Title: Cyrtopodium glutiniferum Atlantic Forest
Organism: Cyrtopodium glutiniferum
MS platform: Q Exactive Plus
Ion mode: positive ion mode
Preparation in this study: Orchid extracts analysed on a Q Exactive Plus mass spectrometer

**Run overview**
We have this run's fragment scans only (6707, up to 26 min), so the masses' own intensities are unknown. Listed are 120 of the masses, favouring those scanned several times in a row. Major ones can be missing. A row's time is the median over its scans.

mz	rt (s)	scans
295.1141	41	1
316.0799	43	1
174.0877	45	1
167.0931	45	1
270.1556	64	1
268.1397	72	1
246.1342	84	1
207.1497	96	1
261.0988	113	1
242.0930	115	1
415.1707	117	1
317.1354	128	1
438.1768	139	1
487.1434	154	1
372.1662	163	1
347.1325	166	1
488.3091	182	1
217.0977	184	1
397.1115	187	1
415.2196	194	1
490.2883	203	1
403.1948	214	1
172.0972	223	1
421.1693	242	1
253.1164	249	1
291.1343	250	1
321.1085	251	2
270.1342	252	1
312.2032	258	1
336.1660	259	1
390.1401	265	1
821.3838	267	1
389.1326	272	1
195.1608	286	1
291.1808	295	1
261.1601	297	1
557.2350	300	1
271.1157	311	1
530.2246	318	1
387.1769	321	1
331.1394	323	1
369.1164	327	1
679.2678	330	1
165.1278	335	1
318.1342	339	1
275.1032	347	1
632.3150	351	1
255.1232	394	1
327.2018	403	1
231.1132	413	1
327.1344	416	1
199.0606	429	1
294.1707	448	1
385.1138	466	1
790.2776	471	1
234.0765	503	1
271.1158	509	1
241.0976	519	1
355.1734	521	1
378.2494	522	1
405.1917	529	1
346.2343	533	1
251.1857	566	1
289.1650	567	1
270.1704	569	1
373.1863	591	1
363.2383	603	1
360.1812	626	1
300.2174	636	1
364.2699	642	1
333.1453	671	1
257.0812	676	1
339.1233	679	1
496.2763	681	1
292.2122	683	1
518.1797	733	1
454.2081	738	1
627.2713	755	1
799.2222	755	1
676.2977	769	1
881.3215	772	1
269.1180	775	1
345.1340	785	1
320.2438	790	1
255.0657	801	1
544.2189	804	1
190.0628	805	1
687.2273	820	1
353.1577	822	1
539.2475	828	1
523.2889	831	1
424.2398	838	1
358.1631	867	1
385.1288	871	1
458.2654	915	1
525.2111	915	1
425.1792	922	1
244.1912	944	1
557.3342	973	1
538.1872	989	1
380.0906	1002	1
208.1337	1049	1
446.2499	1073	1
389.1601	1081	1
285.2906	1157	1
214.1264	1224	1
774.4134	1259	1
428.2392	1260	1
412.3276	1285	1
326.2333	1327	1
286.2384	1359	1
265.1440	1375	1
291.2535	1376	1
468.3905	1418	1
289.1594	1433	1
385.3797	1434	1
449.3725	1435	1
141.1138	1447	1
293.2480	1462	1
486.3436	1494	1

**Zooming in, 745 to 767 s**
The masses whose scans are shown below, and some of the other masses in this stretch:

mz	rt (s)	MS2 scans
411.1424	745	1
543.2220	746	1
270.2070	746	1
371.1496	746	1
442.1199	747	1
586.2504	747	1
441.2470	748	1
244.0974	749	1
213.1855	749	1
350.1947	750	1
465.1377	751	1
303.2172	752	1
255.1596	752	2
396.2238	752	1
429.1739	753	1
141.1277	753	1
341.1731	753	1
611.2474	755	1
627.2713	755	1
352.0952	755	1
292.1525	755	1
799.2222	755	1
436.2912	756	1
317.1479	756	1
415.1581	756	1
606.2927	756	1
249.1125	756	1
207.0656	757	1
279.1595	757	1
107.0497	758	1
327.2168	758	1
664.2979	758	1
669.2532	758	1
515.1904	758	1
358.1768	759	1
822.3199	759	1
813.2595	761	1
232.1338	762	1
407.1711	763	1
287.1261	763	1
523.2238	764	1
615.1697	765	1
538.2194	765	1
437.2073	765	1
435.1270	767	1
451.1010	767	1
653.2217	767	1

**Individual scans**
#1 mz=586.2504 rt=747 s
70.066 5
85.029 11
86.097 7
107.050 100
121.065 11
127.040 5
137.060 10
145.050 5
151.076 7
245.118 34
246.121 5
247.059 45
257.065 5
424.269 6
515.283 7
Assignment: Best ion formula, uncertain: C27H40NO13+.
Annotated peaks:
245.118 = C15H17O3+
151.076 = C9H11O2+
145.050 = C6H9O4+
137.060 = C8H9O2+
127.040 = C6H7O3+
121.065 = C8H9O+
107.050 = C7H7O+
85.029 = C4H5O2+

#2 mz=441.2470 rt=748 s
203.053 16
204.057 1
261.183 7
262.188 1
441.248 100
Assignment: Likely formula C21H38O8 ([M+Na]+, ion C21H38NaO8+).
Possible structures for C21H38O8 [M+Na]+ (probability):
CC12CCC(C(C)(C)OC3OC(CO)C(O)C(O)C3O)CC1C(C)(O)C(O)CC2 0.24
CC(C)(O)C1CCC2(C)C(O)CCC(C)(OC3OC(CO)C(O)C(O)C3O)C2C1 0.05
C=CC(C)(O)CCC=C(C)CCC(O)C(C)(C)OC1OC(CO)C(O)C(O)C1O 0.05
CC1(O)CCC(O)C2(C)CCC(C(C)(C)OC3OC(CO)C(O)C(O)C3O)CC12 0.04
CC1(O)CC(O)CC2(C)CCC(C(C)(C)OC3OC(CO)C(O)C(O)C3O)CC12 0.03
something else 0.59
Annotated peaks:
441.248 = C21H38NaO8+ precursor
261.183 = C15H26NaO2+
203.053 = C6H12NaO6+

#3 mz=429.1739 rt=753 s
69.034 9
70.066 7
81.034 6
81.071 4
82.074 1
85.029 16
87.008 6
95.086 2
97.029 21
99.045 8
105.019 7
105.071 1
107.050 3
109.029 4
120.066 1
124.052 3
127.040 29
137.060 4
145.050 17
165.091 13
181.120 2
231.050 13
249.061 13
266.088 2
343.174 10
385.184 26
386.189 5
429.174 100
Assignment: Mass differences fit CO2 to 385.184, C3H2O3 to 343.174. Fragments with one fitting formula: 145.050 C6H9O4+, 127.040 C6H7O3+, 109.029 C6H5O2+, 107.050 C7H7O+, 105.019 C3H5O4+, 99.045 C5H7O2+, 97.029 C5H5O2+, 95.086 C7H11+, 87.008 C3H3O3+, 85.029 C4H5O2+, 81.071 C6H9+, 81.034 C5H5O+. No formula scored well. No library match.

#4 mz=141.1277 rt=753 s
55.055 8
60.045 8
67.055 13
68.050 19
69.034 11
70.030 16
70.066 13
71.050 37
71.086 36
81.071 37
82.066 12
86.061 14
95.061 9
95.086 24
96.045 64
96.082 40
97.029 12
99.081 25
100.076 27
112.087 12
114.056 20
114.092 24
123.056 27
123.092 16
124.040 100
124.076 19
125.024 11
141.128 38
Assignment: Mass differences fit C3H6 to 99.081, C2H6O to 95.086. Fragments with one fitting formula: 112.087 C5H10N3+, 99.081 C6H11O+, 96.082 C6H10N+, 95.086 C7H11+, 82.066 C5H8N+, 81.071 C6H9+, 71.086 C5H11+, 70.066 C4H8N+, 69.034 C4H5O+, 68.050 C4H6N+, 67.055 C5H7+. No formula scored well. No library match.

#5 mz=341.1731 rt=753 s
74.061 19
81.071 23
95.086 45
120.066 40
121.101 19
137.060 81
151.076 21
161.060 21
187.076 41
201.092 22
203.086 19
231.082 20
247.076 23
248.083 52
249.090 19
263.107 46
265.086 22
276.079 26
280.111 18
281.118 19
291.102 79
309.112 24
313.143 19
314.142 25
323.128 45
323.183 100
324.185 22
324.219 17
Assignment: Best ion formula, uncertain: C16H30KO5+. Another ion of the same compound would help confirm this.

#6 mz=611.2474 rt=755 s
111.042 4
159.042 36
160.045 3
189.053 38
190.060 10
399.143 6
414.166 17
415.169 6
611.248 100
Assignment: [M+Na]+ of C31H40O11; a weak lead is COc1cc(CC(CO)C(CO)Cc2cc(OC)c(O)c(OC)c2)ccc1OC(CO)C(O)c1ccc(O)c(CO)c1 or something close to it.
Annotated peaks:
611.248 = C31H40NaO11+ precursor
414.166 = C21H27NaO7+•
399.143 = C20H24NaO7+
189.053 = C9H10NaO3+
159.042 = C8H8NaO2+
111.042 = C4H8NaO2+

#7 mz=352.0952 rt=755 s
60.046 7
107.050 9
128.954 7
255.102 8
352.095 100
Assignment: Best ion formula, uncertain: C18H19KNO4+. Another ion of the same compound would help confirm this.
Annotated peaks:
352.095 = C18H19KNO4+ precursor
255.102 = C16H15O3+
107.050 = C7H7O+
60.046 = C2H6NO+

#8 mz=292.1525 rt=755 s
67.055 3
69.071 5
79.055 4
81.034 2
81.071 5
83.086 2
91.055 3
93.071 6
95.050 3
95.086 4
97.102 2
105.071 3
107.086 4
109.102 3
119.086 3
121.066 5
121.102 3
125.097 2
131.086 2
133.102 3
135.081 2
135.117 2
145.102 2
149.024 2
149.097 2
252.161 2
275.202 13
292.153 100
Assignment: Likely formula C14H23NO4 ([M+Na]+, ion C14H23NNaO4+). Another ion of the same compound would help confirm this.
Annotated peaks:
292.153 = C14H23NNaO4+ precursor
252.161 = C14H22NO3+
149.097 = C10H13O+
149.024 = C8H5O3+
145.102 = C11H13+
135.117 = C10H15+
135.081 = C9H11O+
133.102 = C10H13+
131.086 = C10H11+
125.097 = C8H13O+
121.102 = C9H13+
121.066 = C8H9O+
119.086 = C9H11+
109.102 = C8H13+
107.086 = C8H11+
105.071 = C8H9+
97.102 = C7H13+
95.086 = C7H11+
95.050 = C6H7O+
93.071 = C7H9+
91.055 = C7H7+
83.086 = C6H11+
81.071 = C6H9+
81.034 = C5H5O+
79.055 = C6H7+
69.071 = C5H9+
67.055 = C5H7+

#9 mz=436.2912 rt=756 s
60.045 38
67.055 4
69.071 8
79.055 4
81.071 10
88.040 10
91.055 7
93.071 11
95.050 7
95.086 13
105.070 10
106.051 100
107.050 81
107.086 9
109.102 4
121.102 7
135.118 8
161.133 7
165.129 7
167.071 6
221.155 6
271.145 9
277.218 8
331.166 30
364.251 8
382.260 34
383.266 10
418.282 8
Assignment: Likely formula C21H41NO8 ([M+H]+, ion C21H42NO8+).
Annotated peaks:
418.282 = C21H40NO7+
382.260 = C21H36NO5+
364.251 = C21H34NO4+
277.218 = C18H29O2+
221.155 = C14H21O2+
167.071 = C9H11O3+
165.129 = C11H17O+
161.133 = C12H17+
135.118 = C10H15+
121.102 = C9H13+
109.102 = C8H13+
107.086 = C8H11+
107.050 = C7H7O+
106.051 = C3H8NO3+
105.070 = C8H9+
95.086 = C7H11+
95.050 = C6H7O+
93.071 = C7H9+
91.055 = C7H7+
88.040 = C3H6NO2+
81.071 = C6H9+
79.055 = C6H7+
69.071 = C5H9+
67.055 = C5H7+
60.045 = C2H6NO+

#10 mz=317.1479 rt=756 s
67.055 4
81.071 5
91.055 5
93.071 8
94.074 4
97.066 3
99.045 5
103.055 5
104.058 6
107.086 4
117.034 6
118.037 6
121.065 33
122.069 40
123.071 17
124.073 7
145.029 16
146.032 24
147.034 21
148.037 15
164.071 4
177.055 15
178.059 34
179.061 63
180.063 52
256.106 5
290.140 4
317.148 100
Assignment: Fragments with one fitting formula: 121.065 C8H9O+, 107.086 C8H11+, 103.055 C8H7+, 99.045 C5H7O2+, 93.071 C7H9+, 91.055 C7H7+, 81.071 C6H9+, 67.055 C5H7+. No formula scored well. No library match.

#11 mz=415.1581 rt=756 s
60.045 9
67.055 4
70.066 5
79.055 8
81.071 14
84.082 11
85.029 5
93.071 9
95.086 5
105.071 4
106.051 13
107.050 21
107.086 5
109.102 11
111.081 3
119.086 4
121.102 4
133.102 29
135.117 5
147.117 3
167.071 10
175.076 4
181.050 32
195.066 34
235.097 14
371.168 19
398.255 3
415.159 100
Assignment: Fragments with one fitting formula: 147.117 C11H15+, 135.117 C10H15+, 133.102 C10H13+, 121.102 C9H13+, 119.086 C9H11+, 111.081 C7H11O+, 109.102 C8H13+, 107.086 C8H11+, 107.050 C7H7O+, 106.051 C3H8NO3+, 105.071 C8H9+, 95.086 C7H11+, 93.071 C7H9+, 85.029 C4H5O2+, 84.082 C5H10N+, 81.071 C6H9+, 79.055 C6H7+, 70.066 C4H8N+, 67.055 C5H7+. Often a marker: 84.082 (lysine or pipecolate immonium); isomers are possible. No formula scored well. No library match.

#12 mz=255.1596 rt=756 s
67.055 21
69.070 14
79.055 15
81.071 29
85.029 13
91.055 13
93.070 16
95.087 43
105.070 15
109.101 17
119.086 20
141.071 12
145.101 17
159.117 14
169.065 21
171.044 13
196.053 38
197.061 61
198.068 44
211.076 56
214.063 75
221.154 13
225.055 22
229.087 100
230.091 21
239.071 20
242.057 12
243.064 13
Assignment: The ion is C14H23O4+. This scan alone may not settle the call. Some main peaks are unassigned, so the spectrum may be mixed.

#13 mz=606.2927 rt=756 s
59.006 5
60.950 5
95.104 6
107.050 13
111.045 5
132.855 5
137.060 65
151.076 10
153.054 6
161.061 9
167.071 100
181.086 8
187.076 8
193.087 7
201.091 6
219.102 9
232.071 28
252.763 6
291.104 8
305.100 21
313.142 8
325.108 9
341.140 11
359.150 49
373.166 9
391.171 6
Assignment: Appears at about the same time as scan 6, and together they fit one molecule, C31H40O11, as [M+Na]+ there and [M+NH4]+ here. The ion is then C31H44NO11+.
Annotated peaks:
373.166 = C21H25O6+
341.140 = C20H21O5+
325.108 = C19H17O5+
291.104 = C19H15O3+
201.091 = C13H13O2+
193.087 = C11H13O3+
187.076 = C12H11O2+
181.086 = C10H13O3+
167.071 = C9H11O3+
161.061 = C10H9O2+
151.076 = C9H11O2+
137.060 = C8H9O2+
111.045 = C6H7O2+
107.050 = C7H7O+

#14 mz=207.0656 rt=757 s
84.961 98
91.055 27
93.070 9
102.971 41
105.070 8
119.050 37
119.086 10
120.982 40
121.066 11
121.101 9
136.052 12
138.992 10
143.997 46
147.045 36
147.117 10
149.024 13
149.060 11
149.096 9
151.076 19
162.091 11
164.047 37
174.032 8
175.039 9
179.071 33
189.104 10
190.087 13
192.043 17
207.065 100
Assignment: The ion is C11H11O4+.

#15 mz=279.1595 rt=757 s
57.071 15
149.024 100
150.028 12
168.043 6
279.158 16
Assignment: Likely formula C16H22O4 ([M+H]+, ion C16H23O4+). Likely class: Benzene and substituted derivatives.
Annotated peaks:
279.158 = C16H23O4+ precursor
149.024 = C8H5O3+
57.071 = C4H9+

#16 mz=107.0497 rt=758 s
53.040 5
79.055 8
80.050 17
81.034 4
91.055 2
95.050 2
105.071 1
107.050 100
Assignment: The ion is C7H7O+.

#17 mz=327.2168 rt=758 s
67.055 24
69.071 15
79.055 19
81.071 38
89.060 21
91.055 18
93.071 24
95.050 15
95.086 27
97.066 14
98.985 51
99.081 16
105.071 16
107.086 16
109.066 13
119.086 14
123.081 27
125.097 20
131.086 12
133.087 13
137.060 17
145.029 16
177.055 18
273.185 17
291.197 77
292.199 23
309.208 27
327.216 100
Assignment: Mass differences fit H2O to 309.208, 2 H2O to 291.197, 3 H2O to 273.185. Fragments with one fitting formula: 137.060 C8H9O2+, 133.087 C6H13O3+, 125.097 C8H13O+, 123.081 C8H11O+, 119.086 C9H11+, 109.066 C7H9O+, 107.086 C8H11+, 105.071 C8H9+, 99.081 C6H11O+, 97.066 C6H9O+, 95.086 C7H11+, 93.071 C7H9+, 91.055 C7H7+, 89.060 C4H9O2+, 81.071 C6H9+, 79.055 C6H7+. Often a marker: 133.087 (polyethylene glycol unit), 91.055 (benzyl or tropylium), 89.060 (polyethylene glycol unit); isomers are possible. No formula scored well. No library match.

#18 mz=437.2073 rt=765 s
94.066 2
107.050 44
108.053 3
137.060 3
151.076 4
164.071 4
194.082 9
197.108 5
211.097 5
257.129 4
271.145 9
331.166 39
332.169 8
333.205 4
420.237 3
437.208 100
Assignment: Fragments with one fitting formula: 137.060 C8H9O2+, 107.050 C7H7O+. Ranked ion formulas (unconfirmed): C17H33N4O7S+, score 0.19. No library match.

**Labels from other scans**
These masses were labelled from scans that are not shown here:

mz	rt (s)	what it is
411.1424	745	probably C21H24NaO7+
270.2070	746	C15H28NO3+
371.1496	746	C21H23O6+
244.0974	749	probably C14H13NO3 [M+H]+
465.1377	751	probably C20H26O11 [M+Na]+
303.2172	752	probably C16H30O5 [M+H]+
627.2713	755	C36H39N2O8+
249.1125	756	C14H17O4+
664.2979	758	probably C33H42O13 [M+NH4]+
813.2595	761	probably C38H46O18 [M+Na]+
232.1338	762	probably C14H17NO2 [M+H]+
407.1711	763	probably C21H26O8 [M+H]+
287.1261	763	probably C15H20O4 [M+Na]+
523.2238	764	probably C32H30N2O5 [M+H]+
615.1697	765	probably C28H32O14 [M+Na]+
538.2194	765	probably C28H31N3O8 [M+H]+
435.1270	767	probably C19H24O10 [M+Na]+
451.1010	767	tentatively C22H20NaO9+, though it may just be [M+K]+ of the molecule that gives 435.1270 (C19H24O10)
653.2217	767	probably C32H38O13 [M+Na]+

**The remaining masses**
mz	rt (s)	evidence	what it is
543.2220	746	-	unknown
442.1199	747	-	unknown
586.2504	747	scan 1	tentatively C27H40NO13+
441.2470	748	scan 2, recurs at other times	probably C21H38O8 [M+Na]+ (perhaps background, or a peak's tail)
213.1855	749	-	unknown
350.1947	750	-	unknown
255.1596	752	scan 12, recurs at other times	probably C14H23O4+ (the spectrum may be mixed) (perhaps background, or a peak's tail)
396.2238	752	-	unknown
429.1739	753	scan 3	unknown
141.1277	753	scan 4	unknown
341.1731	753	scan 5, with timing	probably [M+K]+ of the molecule that gives 303.2172 (C16H30O5)
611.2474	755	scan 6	tentatively COc1cc(CC(CO)C(CO)Cc2cc(OC)c(O)c(OC)c2)ccc1OC(CO)C(O)c1ccc(O)c(CO)c1 or an isomer, C31H40O11 [M+Na]+
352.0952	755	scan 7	tentatively C18H19KNO4+
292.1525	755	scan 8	probably C14H23NO4 [M+Na]+
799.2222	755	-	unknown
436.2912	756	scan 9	probably C21H41NO8 [M+H]+
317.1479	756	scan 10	unknown
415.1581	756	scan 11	unknown
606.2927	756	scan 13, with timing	probably [M+NH4]+ of the molecule that gives 611.2474 (C31H40O11)
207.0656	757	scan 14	probably C11H11O4+
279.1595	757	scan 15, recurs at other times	probably C16H22O4 [M+H]+ (perhaps background, or a peak's tail)
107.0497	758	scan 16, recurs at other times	probably C7H7O+ (perhaps background, or a peak's tail)
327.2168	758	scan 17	unknown
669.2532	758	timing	probably [M+Na]+ of the molecule that gives 664.2979 (C33H42O13)
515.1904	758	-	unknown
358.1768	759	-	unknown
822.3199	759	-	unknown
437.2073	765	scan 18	unknown

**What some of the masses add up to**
- At 752 s, 2 masses probably come from one molecule, C16H30O5: 303.2172 [M+H]+ and 341.1731 [M+K]+.
- At 755 s, 2 masses probably come from one molecule, tentatively COc1cc(CC(CO)C(CO)Cc2cc(OC)c(O)c(OC)c2)ccc1OC(CO)C(O)c1ccc(O)c(CO)c1 or an isomer (C31H40O11): 611.2474 [M+Na]+ and 606.2927 [M+NH4]+.
- At 758 s, 2 masses probably come from one molecule, C33H42O13: 664.2979 [M+NH4]+ and 669.2532 [M+Na]+.